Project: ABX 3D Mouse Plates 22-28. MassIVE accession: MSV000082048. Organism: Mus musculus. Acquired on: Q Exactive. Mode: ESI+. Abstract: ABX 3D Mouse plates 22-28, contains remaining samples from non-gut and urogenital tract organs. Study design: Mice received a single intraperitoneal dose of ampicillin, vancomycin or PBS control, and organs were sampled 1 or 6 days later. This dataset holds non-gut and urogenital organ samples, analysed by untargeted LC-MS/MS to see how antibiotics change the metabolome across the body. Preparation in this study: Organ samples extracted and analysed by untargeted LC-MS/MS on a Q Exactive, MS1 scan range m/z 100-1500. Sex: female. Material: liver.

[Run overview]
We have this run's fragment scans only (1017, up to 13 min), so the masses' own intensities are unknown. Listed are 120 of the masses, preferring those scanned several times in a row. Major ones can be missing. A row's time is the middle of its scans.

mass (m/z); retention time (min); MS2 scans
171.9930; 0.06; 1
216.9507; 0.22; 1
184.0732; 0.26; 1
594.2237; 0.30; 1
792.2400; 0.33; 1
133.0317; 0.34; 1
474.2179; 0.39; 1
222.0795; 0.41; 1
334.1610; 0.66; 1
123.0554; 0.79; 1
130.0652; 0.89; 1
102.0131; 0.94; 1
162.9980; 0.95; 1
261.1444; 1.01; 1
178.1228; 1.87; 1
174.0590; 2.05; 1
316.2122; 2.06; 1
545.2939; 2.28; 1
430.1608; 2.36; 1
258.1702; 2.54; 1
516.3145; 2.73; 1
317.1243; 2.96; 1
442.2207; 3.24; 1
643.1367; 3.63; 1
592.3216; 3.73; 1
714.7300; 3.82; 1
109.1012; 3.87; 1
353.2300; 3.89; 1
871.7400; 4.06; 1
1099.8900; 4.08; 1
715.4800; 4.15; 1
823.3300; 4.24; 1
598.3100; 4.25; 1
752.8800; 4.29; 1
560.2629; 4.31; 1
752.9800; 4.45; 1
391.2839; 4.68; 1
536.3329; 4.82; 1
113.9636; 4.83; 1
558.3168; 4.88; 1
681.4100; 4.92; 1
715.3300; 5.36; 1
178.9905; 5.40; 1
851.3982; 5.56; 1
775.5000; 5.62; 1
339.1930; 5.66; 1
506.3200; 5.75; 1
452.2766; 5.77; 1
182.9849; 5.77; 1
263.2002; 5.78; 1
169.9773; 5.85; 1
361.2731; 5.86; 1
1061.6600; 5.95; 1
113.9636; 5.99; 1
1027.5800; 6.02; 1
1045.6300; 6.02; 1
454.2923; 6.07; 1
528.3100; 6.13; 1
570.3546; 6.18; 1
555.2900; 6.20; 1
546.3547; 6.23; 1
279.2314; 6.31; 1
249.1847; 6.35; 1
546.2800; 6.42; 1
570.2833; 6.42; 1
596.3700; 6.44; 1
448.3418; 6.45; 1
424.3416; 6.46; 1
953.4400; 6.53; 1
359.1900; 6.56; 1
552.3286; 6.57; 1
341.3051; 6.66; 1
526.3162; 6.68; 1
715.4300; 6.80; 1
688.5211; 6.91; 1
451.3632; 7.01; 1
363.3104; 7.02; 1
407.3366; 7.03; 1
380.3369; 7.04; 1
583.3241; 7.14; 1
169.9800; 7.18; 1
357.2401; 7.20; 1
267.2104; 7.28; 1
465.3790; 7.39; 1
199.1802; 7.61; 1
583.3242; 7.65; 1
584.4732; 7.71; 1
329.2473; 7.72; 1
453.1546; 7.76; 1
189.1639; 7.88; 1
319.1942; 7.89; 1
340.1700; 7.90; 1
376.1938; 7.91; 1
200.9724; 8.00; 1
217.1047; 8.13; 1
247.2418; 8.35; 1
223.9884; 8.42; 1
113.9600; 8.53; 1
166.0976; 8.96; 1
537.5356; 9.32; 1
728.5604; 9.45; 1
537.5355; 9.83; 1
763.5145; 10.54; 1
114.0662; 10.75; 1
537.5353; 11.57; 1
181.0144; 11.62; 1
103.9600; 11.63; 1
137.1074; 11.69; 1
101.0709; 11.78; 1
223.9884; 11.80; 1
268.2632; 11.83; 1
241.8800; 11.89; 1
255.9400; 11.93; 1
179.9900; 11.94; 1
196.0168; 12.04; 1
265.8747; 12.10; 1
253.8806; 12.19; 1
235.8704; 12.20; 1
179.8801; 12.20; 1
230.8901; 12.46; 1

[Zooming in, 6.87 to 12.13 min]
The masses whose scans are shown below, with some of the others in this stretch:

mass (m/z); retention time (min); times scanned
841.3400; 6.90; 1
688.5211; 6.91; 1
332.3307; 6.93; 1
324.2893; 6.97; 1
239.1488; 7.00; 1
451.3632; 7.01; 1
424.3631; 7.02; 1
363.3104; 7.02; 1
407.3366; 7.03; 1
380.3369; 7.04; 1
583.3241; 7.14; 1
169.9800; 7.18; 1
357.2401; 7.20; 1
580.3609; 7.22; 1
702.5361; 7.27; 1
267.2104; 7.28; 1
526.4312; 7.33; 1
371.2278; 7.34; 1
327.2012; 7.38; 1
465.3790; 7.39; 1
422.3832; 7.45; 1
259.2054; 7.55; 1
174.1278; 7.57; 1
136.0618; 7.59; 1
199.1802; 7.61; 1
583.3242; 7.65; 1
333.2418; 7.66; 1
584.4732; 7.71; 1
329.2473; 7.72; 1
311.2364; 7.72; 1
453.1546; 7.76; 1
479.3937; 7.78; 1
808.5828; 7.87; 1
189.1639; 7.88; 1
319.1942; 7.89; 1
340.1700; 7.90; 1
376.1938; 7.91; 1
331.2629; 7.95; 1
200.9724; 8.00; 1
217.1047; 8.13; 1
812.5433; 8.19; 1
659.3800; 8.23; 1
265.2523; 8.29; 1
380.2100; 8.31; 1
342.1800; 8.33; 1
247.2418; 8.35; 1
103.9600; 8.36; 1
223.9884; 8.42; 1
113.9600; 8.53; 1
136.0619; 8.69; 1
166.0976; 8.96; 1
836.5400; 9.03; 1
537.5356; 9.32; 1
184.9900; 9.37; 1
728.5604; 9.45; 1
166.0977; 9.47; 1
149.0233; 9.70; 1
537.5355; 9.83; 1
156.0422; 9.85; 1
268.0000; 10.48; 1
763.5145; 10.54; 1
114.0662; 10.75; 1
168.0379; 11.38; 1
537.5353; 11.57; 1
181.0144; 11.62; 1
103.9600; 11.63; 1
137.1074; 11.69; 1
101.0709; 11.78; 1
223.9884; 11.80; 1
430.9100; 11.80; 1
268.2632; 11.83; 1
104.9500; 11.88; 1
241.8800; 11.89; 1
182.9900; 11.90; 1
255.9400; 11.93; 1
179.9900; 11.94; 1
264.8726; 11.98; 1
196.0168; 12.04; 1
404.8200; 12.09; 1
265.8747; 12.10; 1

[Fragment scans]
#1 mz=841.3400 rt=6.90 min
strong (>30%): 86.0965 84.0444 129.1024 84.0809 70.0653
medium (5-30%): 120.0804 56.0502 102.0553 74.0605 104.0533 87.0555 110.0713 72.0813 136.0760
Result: By mass alone: 136.0760 C8H10NO+, 129.1024 C6H13N2O+, 120.0804 C8H10N+, 110.0713 C5H8N3+, 102.0553 C4H8NO2+, 87.0555 C3H7N2O+, 86.0965 C5H12N+, 84.0809 C5H10N+, 84.0444 C4H6NO+, 74.0605 C3H8NO+, 72.0813 C4H10N+, 70.0653 C4H8N+, 56.0502 C3H6N+. No formula scored well. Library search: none.

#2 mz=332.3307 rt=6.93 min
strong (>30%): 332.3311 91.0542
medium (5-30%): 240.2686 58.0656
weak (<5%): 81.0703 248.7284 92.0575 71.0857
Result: The ion is C23H42N+. (p = 1.00). Likely class: Benzene and substituted derivatives.
Peaks: 332.3311 = C23H42N+ (precursor) | 240.2686 = C16H34N+ (C7H8 lost) | 91.0542 = C7H7+ | 81.0703 = C6H9+ | 58.0656 = C3H8N+

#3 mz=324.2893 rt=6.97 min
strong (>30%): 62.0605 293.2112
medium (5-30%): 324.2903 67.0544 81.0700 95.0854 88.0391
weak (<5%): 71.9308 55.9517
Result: Lipid: NAE 18:2 (C20H37NO2, [M+H]+).
Peaks: 324.2903 = C20H38NO2+ (precursor) | 95.0854 = C7H11+ | 88.0391 = C3H6NO2+ | 81.0700 = C6H9+ | 67.0544 = C5H7+ | 62.0605 = C2H8NO+

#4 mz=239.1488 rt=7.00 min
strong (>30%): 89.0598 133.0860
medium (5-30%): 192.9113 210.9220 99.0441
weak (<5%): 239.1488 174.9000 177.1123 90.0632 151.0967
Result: The ion is C10H23O6+. (p = 1.00). Likely class: Organooxygen compounds. May be an in-source fragment.
Peaks: 239.1488 = C10H23O6+ (precursor) | 133.0860 = C6H13O3+ | 99.0441 = C5H7O2+ | 89.0598 = C4H9O2+

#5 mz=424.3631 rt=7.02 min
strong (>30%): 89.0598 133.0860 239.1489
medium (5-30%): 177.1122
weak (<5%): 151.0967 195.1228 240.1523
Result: Likely Laureth-5, CCCCCCCCCCCCOCCOCCOCCOCCOCCO or a close isomer (C22H46O6, [M+NH4]+). (p = 0.78). Likely class: Organooxygen compounds.
Chance of each structure for C22H46O6 [M+NH4]+: Laureth-5, CCCCCCCCCCCCOCCOCCOCCOCCOCCO, p=0.49 | CCCCCCCCCCC(C)OCCOCCOCCOCCOCCO, p=0.17 | CCCCCCCCCC(CC)OCCOCCOCCOCCOCCO, p=0.09 | CCCCCCCC(CCCC)OCCOCCOCCOCCOCCO, p=0.04 | other, p=0.21
Peaks: 239.1489 = C10H23O6+ | 195.1228 = C8H19O5+ | 151.0967 = C6H15O4+

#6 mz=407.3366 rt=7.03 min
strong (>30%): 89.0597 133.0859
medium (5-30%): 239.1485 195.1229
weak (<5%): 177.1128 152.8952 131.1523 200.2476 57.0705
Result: Elutes with scan 5, and together they fit one molecule, C22H46O6, as [M+NH4]+ there and [M+H]+ here. [M+H]+ of C22H46O6. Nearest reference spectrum Laureth-5, CCCCCCCCCCCCOCCOCCOCCOCCOCCO; the fit is partial, so an isomer is as likely. Chain, branch and double-bond positions are not determined. Class: Organic oxygen compounds > Organooxygen compounds.
Peaks: 239.1485 = C10H23O6+ | 195.1229 = C8H19O5+ | 57.0705 = C4H9+

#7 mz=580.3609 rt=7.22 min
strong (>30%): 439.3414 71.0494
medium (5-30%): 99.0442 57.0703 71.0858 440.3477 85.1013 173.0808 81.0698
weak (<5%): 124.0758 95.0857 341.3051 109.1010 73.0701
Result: The ion is C28H55NO9P+. (p = 1.00). Likely class: Glycerophospholipids.
Peaks: 439.3414 = C26H47O5+ | 341.3051 = C21H41O3+ | 173.0808 = C8H13O4+ | 124.0758 = C7H10NO+ | 109.1010 = C8H13+ | 99.0442 = C5H7O2+ | 95.0857 = C7H11+ | 85.1013 = C6H13+ | 81.0698 = C6H9+ | 71.0858 = C5H11+ | 71.0494 = C4H7O+ | 57.0703 = C4H9+

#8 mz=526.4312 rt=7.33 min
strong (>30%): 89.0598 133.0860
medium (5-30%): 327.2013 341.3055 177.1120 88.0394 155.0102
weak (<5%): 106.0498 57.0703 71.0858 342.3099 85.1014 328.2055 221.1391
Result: Ion C27H60NO8+, likely [M+NH4]+ of C27H56O8; structure open. (p = 0.80).
Chance of each structure for C27H56O8 [M+NH4]+: CCCCCCCCCCCCCOCCOCCOCCOCCOCCOCCOCCO, p=0.22 | CCCCCCCCCCCC(C)OCCOCCOCCOCCOCCOCCOCCO (in silico), p=0.06 | CC(C)CCCCCCCCCCOCCOCCOCCOCCOCCOCCOCCO, p=0.04 | other, p=0.68
Peaks: 327.2013 = C14H31O8+

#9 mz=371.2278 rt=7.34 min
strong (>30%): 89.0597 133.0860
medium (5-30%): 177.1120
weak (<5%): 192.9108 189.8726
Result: Octaethylene glycol, OCCOCCOCCOCCOCCOCCOCCOCCO or a close isomer (C16H34O9, [M+H]+). (p = 0.92). Likely class: Organooxygen compounds.
Chance of each structure for C16H34O9 [M+H]+: Octaethylene glycol, OCCOCCOCCOCCOCCOCCOCCOCCO, p=0.46 | other, p=0.54
Peaks: 177.1120 = C8H17O4+ | 133.0860 = C6H13O3+ | 89.0597 = C4H9O2+

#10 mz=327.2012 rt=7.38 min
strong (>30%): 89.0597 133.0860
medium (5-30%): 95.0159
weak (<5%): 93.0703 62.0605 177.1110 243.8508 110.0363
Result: [M+H]+ of C14H30O8: heptaethylene glycol, OCCOCCOCCOCCOCCOCCOCCO. (p = 0.97). Likely class: Organooxygen compounds.
Chance of each structure for C14H30O8 [M+H]+: heptaethylene glycol, OCCOCCOCCOCCOCCOCCOCCO, p=0.97 | other, p=0.03
Peaks: 133.0860 = C6H13O3+ (piece *CCOCCOCCO) | 93.0703 = C7H9+ | 89.0597 = C4H9O2+ (piece *CCOCCO)

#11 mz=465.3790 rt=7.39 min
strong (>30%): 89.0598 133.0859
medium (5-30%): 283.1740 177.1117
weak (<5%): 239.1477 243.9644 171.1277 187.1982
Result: Ion C25H53O7+, likely [M+H]+ of C25H52O7; structure open. (p = 0.99). Likely class: Organooxygen compounds.
Chance of each structure for C25H52O7 [M+H]+: CCCCCCCCCCCCCOCCOCCOCCOCCOCCOCCO, p=0.18 | CCCCCCCCCCCC(C)OCCOCCOCCOCCOCCOCCO (in silico), p=0.09 | other, p=0.73
Peaks: 283.1740 = C12H27O7+

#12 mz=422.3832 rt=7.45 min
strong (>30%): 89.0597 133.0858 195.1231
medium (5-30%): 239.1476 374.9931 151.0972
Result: Ion C23H52NO5+, likely [M+NH4]+ of C23H48O5; structure open. (p = 0.91).
Chance of each structure for C23H48O5 [M+NH4]+: 2-[2-[2-(2-pentadecoxyethoxy)ethoxy]ethoxy]ethanol, CCCCCCCCCCCCCCCOCCOCCOCCOCCO, p=0.48 | other, p=0.52
Peaks: 195.1231 = C8H19O5+ | 151.0972 = C6H15O4+

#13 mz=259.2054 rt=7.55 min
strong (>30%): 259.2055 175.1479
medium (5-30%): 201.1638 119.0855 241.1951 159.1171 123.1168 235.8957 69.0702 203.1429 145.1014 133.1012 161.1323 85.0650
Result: The ion is C18H27O+. (p = 1.00). Likely class: Prenol lipids.
Peaks: 259.2055 = C18H27O+ (precursor) | 241.1951 = C18H25+ (H2O lost) | 203.1429 = C14H19O+ (C4H8 lost) | 201.1638 = C15H21+ (C3H6O lost) | 175.1479 = C13H19+ (C5H8O lost) | 161.1323 = C12H17+ (C6H10O lost) | 159.1171 = C12H15+ | 145.1014 = C11H13+ | 133.1012 = C10H13+ | 123.1168 = C9H15+ | 119.0855 = C9H11+ | 85.0650 = C5H9O+ | 69.0702 = C5H9+

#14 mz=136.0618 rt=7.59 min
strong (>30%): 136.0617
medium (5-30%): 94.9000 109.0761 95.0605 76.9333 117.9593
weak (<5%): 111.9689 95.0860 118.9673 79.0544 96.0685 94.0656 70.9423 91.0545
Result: Tentative composition C5H6N5+. This spectrum alone may not be enough to confirm it.

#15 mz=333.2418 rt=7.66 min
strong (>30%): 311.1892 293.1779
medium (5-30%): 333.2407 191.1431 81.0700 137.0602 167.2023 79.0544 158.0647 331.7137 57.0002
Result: The ion is C21H33O3+. A better scan would help confirm this. Much of the strong signal is not assigned to this ion.

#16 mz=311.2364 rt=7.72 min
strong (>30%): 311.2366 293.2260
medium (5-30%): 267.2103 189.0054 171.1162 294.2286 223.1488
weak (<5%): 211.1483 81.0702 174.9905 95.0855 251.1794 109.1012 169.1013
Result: Tentative composition C22H31O+. (p = 0.69).
Peaks: 311.2366 = C22H31O+ (precursor) | 293.2260 = C22H29+ (H2O lost) | 267.2103 = C20H27+ (C2H4O lost) | 251.1794 = C19H23+ (C3H8O lost) | 223.1488 = C17H19+ (C5H12O lost) | 211.1483 = C16H19+ | 171.1162 = C13H15+ | 169.1013 = C13H13+ | 109.1012 = C8H13+ | 95.0855 = C7H11+ | 81.0702 = C6H9+

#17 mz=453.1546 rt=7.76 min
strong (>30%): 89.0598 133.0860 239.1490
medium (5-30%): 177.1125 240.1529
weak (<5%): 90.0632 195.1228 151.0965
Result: By mass alone: 133.0860 C6H13O3+, 89.0598 C4H9O2+. No formula scored well. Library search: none.

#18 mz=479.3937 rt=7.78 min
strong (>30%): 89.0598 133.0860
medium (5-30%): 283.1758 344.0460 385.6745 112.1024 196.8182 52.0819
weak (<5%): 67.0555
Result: Ion C26H55O7+, likely [M+H]+ of C26H54O7; structure open. (p = 0.94). Likely class: Organooxygen compounds.
Chance of each structure for C26H54O7 [M+H]+: 3,6,9,12,15,18-Hexaoxadotriacontan-1-ol, CCCCCCCCCCCCCCOCCOCCOCCOCCOCCOCCO, p=0.29 | CCCCCCCCCCCCC(C)OCCOCCOCCOCCOCCOCCO (in silico), p=0.05 | other, p=0.66
Peaks: 283.1758 = C12H27O7+

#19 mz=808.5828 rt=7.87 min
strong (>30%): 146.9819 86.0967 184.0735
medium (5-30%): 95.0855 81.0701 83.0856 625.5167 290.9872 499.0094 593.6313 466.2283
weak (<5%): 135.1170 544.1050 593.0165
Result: Ion C44H84NNaO8P+, likely [M+Na]+ of C44H84NO8P; structure open. (p = 0.83). Likely class: Glycerophospholipids.
Peaks: 146.9819 = C2H5NaO4P+ | 135.1170 = C10H15+ | 95.0855 = C7H11+ | 86.0967 = C5H12N+ | 83.0856 = C6H11+ | 81.0701 = C6H9+

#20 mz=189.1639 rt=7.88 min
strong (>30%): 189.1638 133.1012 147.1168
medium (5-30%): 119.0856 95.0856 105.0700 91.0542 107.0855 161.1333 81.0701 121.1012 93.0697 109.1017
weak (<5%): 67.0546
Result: The ion is C14H21+. (p = 1.00).
Chance of each structure for C14H22O [M+H-H2O]+: C=C(C)C1CCC2(C)CCC(O)C=C2C1, p=0.09 | CC1(O)CCC2C=CCC3C(C21)C3(C)C (in silico), p=0.03 | CC1=CC2(C=CC(C)O2)C(C(C)C)CC1, p=0.03 | other, p=0.85
Peaks: 189.1638 = C14H21+ (precursor) | 161.1333 = C12H17+ (C2H4 lost) | 147.1168 = C11H15+ (C3H6 lost) | 133.1012 = C10H13+ (C4H8 lost) | 121.1012 = C9H13+ (C5H8 lost) | 119.0856 = C9H11+ (C5H10 lost) | 109.1017 = C8H13+ (C6H8 lost) | 107.0855 = C8H11+ (C6H10 lost) | 105.0700 = C8H9+ (C6H12 lost) | 95.0856 = C7H11+ (C7H10 lost) | 93.0697 = C7H9+ (C7H12 lost) | 91.0542 = C7H7+ (C7H14 lost) | 81.0701 = C6H9+ | 67.0546 = C5H7+

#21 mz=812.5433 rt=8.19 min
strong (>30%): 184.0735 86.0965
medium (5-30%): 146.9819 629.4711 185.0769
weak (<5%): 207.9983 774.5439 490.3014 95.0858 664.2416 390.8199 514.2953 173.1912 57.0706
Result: Tentative composition C42H80NNaO10P+. (p = 0.57).
Peaks: 629.4711 = C39H66O4P+ | 207.9983 = C3H8NNaO6P+ | 146.9819 = C2H5NaO4P+ | 95.0858 = C7H11+ | 86.0965 = C5H12N+

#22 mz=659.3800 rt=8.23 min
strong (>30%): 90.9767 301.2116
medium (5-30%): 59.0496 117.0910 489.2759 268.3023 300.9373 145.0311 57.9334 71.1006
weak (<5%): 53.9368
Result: By mass alone: 117.0910 C6H13O2+, 59.0496 C3H7O+. No formula scored well. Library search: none.

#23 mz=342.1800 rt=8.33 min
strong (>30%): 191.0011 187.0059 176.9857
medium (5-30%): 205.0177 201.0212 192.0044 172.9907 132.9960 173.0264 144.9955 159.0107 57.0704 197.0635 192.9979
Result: Probably not a sample metabolite as such: calcium adduct ion, CaC13H31N2O4Na+. (p = 0.51)

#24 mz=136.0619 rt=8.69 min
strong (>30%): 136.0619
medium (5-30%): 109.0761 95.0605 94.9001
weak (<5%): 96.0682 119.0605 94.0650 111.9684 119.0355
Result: The ion is C5H6N5+.

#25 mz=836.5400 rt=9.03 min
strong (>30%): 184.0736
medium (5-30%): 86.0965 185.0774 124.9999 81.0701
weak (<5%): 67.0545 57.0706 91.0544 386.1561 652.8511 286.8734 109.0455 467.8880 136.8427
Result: Tentative composition C46H79NO10P+. (p = 0.72). Likely class: Glycerophospholipids. A better scan would help confirm this.
Peaks: 184.0736 = C5H15NO4P+ | 124.9999 = C2H6O4P+ | 86.0965 = C5H12N+ | 81.0701 = C6H9+ | 67.0545 = C5H7+ | 57.0706 = C4H9+

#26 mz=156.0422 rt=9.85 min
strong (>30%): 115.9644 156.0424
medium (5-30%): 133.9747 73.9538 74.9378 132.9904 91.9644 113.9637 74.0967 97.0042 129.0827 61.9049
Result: Likely inorganic or metal-containing ion. (p = 0.80)

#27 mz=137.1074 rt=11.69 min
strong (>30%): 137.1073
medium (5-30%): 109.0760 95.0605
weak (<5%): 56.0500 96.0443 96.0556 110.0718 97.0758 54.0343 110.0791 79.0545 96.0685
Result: Ion C8H13N2+, likely [M+H]+ of C8H12N2; structure open. (p = 0.72).
Peaks: 137.1073 = C8H13N2+ (precursor) | 109.0760 = C6H9N2+ (C2H4 lost) | 97.0758 = C5H9N2+ (C3H4 lost) | 95.0605 = C5H7N2+ (C3H6 lost) | 79.0545 = C6H7+ (C2H6N2 lost) | 56.0500 = C3H6N+ (C5H7N lost) | 54.0343 = C3H4N+ (C5H9N lost)

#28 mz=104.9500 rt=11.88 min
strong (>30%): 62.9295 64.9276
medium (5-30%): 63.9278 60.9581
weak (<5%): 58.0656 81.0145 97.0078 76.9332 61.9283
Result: Likely inorganic or metal-containing ion. (p = 0.80)

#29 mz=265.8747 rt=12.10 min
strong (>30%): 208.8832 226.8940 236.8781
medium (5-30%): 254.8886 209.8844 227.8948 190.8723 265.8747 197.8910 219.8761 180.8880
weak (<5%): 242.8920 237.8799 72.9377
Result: Likely inorganic or metal-containing ion. (p = 0.80)

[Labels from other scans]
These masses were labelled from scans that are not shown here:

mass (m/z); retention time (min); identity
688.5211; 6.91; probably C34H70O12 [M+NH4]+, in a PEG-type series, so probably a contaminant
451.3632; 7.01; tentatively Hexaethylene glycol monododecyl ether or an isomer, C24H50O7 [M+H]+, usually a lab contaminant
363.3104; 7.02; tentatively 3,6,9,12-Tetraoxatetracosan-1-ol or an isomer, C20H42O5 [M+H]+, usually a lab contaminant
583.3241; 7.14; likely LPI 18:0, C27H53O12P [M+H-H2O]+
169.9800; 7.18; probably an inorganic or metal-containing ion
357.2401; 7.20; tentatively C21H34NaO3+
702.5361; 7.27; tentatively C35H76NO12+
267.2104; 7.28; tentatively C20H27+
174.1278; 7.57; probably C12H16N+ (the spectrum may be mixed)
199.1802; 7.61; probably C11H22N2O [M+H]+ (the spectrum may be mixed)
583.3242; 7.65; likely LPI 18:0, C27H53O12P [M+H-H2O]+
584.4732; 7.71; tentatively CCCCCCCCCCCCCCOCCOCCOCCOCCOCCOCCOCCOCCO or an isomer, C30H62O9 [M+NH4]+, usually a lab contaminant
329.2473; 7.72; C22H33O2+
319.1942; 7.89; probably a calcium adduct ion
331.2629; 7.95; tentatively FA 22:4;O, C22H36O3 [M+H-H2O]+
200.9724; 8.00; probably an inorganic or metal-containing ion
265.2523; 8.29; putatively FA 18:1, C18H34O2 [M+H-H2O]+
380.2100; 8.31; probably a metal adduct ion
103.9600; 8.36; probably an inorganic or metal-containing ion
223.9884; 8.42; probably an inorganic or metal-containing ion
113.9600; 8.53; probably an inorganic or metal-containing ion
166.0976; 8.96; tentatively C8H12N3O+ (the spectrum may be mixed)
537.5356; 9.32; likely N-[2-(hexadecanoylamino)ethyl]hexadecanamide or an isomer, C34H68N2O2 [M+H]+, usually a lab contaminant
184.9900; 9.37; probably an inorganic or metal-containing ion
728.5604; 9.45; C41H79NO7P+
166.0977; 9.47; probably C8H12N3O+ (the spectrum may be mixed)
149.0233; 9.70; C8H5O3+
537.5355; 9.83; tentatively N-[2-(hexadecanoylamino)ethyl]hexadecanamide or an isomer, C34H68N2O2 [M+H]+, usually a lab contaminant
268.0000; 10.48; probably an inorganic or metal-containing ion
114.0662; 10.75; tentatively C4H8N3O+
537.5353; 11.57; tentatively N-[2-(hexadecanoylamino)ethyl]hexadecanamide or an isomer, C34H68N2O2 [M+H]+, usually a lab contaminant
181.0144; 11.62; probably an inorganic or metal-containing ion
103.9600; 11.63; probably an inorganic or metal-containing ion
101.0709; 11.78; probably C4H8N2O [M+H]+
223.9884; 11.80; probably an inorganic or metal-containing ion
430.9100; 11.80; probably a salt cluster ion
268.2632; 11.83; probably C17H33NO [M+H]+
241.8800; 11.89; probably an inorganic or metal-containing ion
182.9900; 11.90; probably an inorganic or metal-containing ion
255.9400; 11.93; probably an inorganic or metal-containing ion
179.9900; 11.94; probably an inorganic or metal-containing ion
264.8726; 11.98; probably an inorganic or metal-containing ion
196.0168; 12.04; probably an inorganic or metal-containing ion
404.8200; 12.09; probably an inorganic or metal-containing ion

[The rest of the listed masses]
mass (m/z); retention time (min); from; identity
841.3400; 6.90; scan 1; unlabelled
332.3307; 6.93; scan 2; C23H42N+
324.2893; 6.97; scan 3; NAE 18:2, C20H37NO2 [M+H]+
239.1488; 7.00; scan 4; C10H23O6+
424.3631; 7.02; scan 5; likely Laureth-5 or an isomer, C22H46O6 [M+NH4]+, usually a lab contaminant
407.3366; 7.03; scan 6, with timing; probably [M+H]+ of the molecule that gives 424.3631 (likely Laureth-5 or an isomer), usually a lab contaminant
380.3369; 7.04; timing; probably [M+NH4]+ of the molecule that gives 363.3104 (tentatively 3,6,9,12-Tetraoxatetracosan-1-ol or an isomer), usually a lab contaminant
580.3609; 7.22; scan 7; C28H55NO9P+
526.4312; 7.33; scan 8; probably C27H56O8 [M+NH4]+, in a PEG-type series, so probably a contaminant
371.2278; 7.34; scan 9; Octaethylene glycol or an isomer, C16H34O9 [M+H]+, usually a lab contaminant
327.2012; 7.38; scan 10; heptaethylene glycol, C14H30O8 [M+H]+, usually a lab contaminant
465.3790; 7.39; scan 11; probably C25H52O7 [M+H]+
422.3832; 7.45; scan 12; probably C23H48O5 [M+NH4]+
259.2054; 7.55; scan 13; C18H27O+
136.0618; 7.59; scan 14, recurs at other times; tentatively C5H6N5+ (perhaps background, or a peak's tail)
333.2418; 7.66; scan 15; probably C21H33O3+ (the spectrum may be mixed)
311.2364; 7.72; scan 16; tentatively C22H31O+
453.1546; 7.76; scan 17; unlabelled
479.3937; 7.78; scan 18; probably C26H54O7 [M+H]+
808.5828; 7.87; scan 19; probably C44H84NO8P [M+Na]+
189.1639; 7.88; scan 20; C14H21+
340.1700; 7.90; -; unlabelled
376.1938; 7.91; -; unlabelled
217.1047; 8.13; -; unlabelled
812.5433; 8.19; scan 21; tentatively C42H80NNaO10P+
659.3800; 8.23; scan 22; unlabelled
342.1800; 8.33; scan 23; probably a calcium adduct ion
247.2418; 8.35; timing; probably [M+H-2H2O]+ of the molecule that gives 265.2523 (putatively FA 18:1)
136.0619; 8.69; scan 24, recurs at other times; probably C5H6N5+ (perhaps background, or a peak's tail)
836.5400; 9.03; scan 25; tentatively C46H79NO10P+
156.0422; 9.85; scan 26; probably an inorganic or metal-containing ion
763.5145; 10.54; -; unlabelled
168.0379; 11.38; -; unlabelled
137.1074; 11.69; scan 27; probably C8H12N2 [M+H]+
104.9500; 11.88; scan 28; probably an inorganic or metal-containing ion
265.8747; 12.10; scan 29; probably an inorganic or metal-containing ion

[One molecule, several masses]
- At 7.02 min, 2 masses probably come from one molecule, likely Laureth-5 or an isomer (C22H46O6), usually a lab contaminant: 424.3631 [M+NH4]+ and 407.3366 [M+H]+.
- At 7.02 min, 2 masses probably come from one molecule, tentatively 3,6,9,12-Tetraoxatetracosan-1-ol or an isomer (C20H42O5), usually a lab contaminant: 363.3104 [M+H]+ and 380.3369 [M+NH4]+.
- At 8.29 min, 2 masses probably come from one molecule, putatively FA 18:1 (C18H34O2): 265.2523 [M+H-H2O]+ and 247.2418 [M+H-2H2O]+.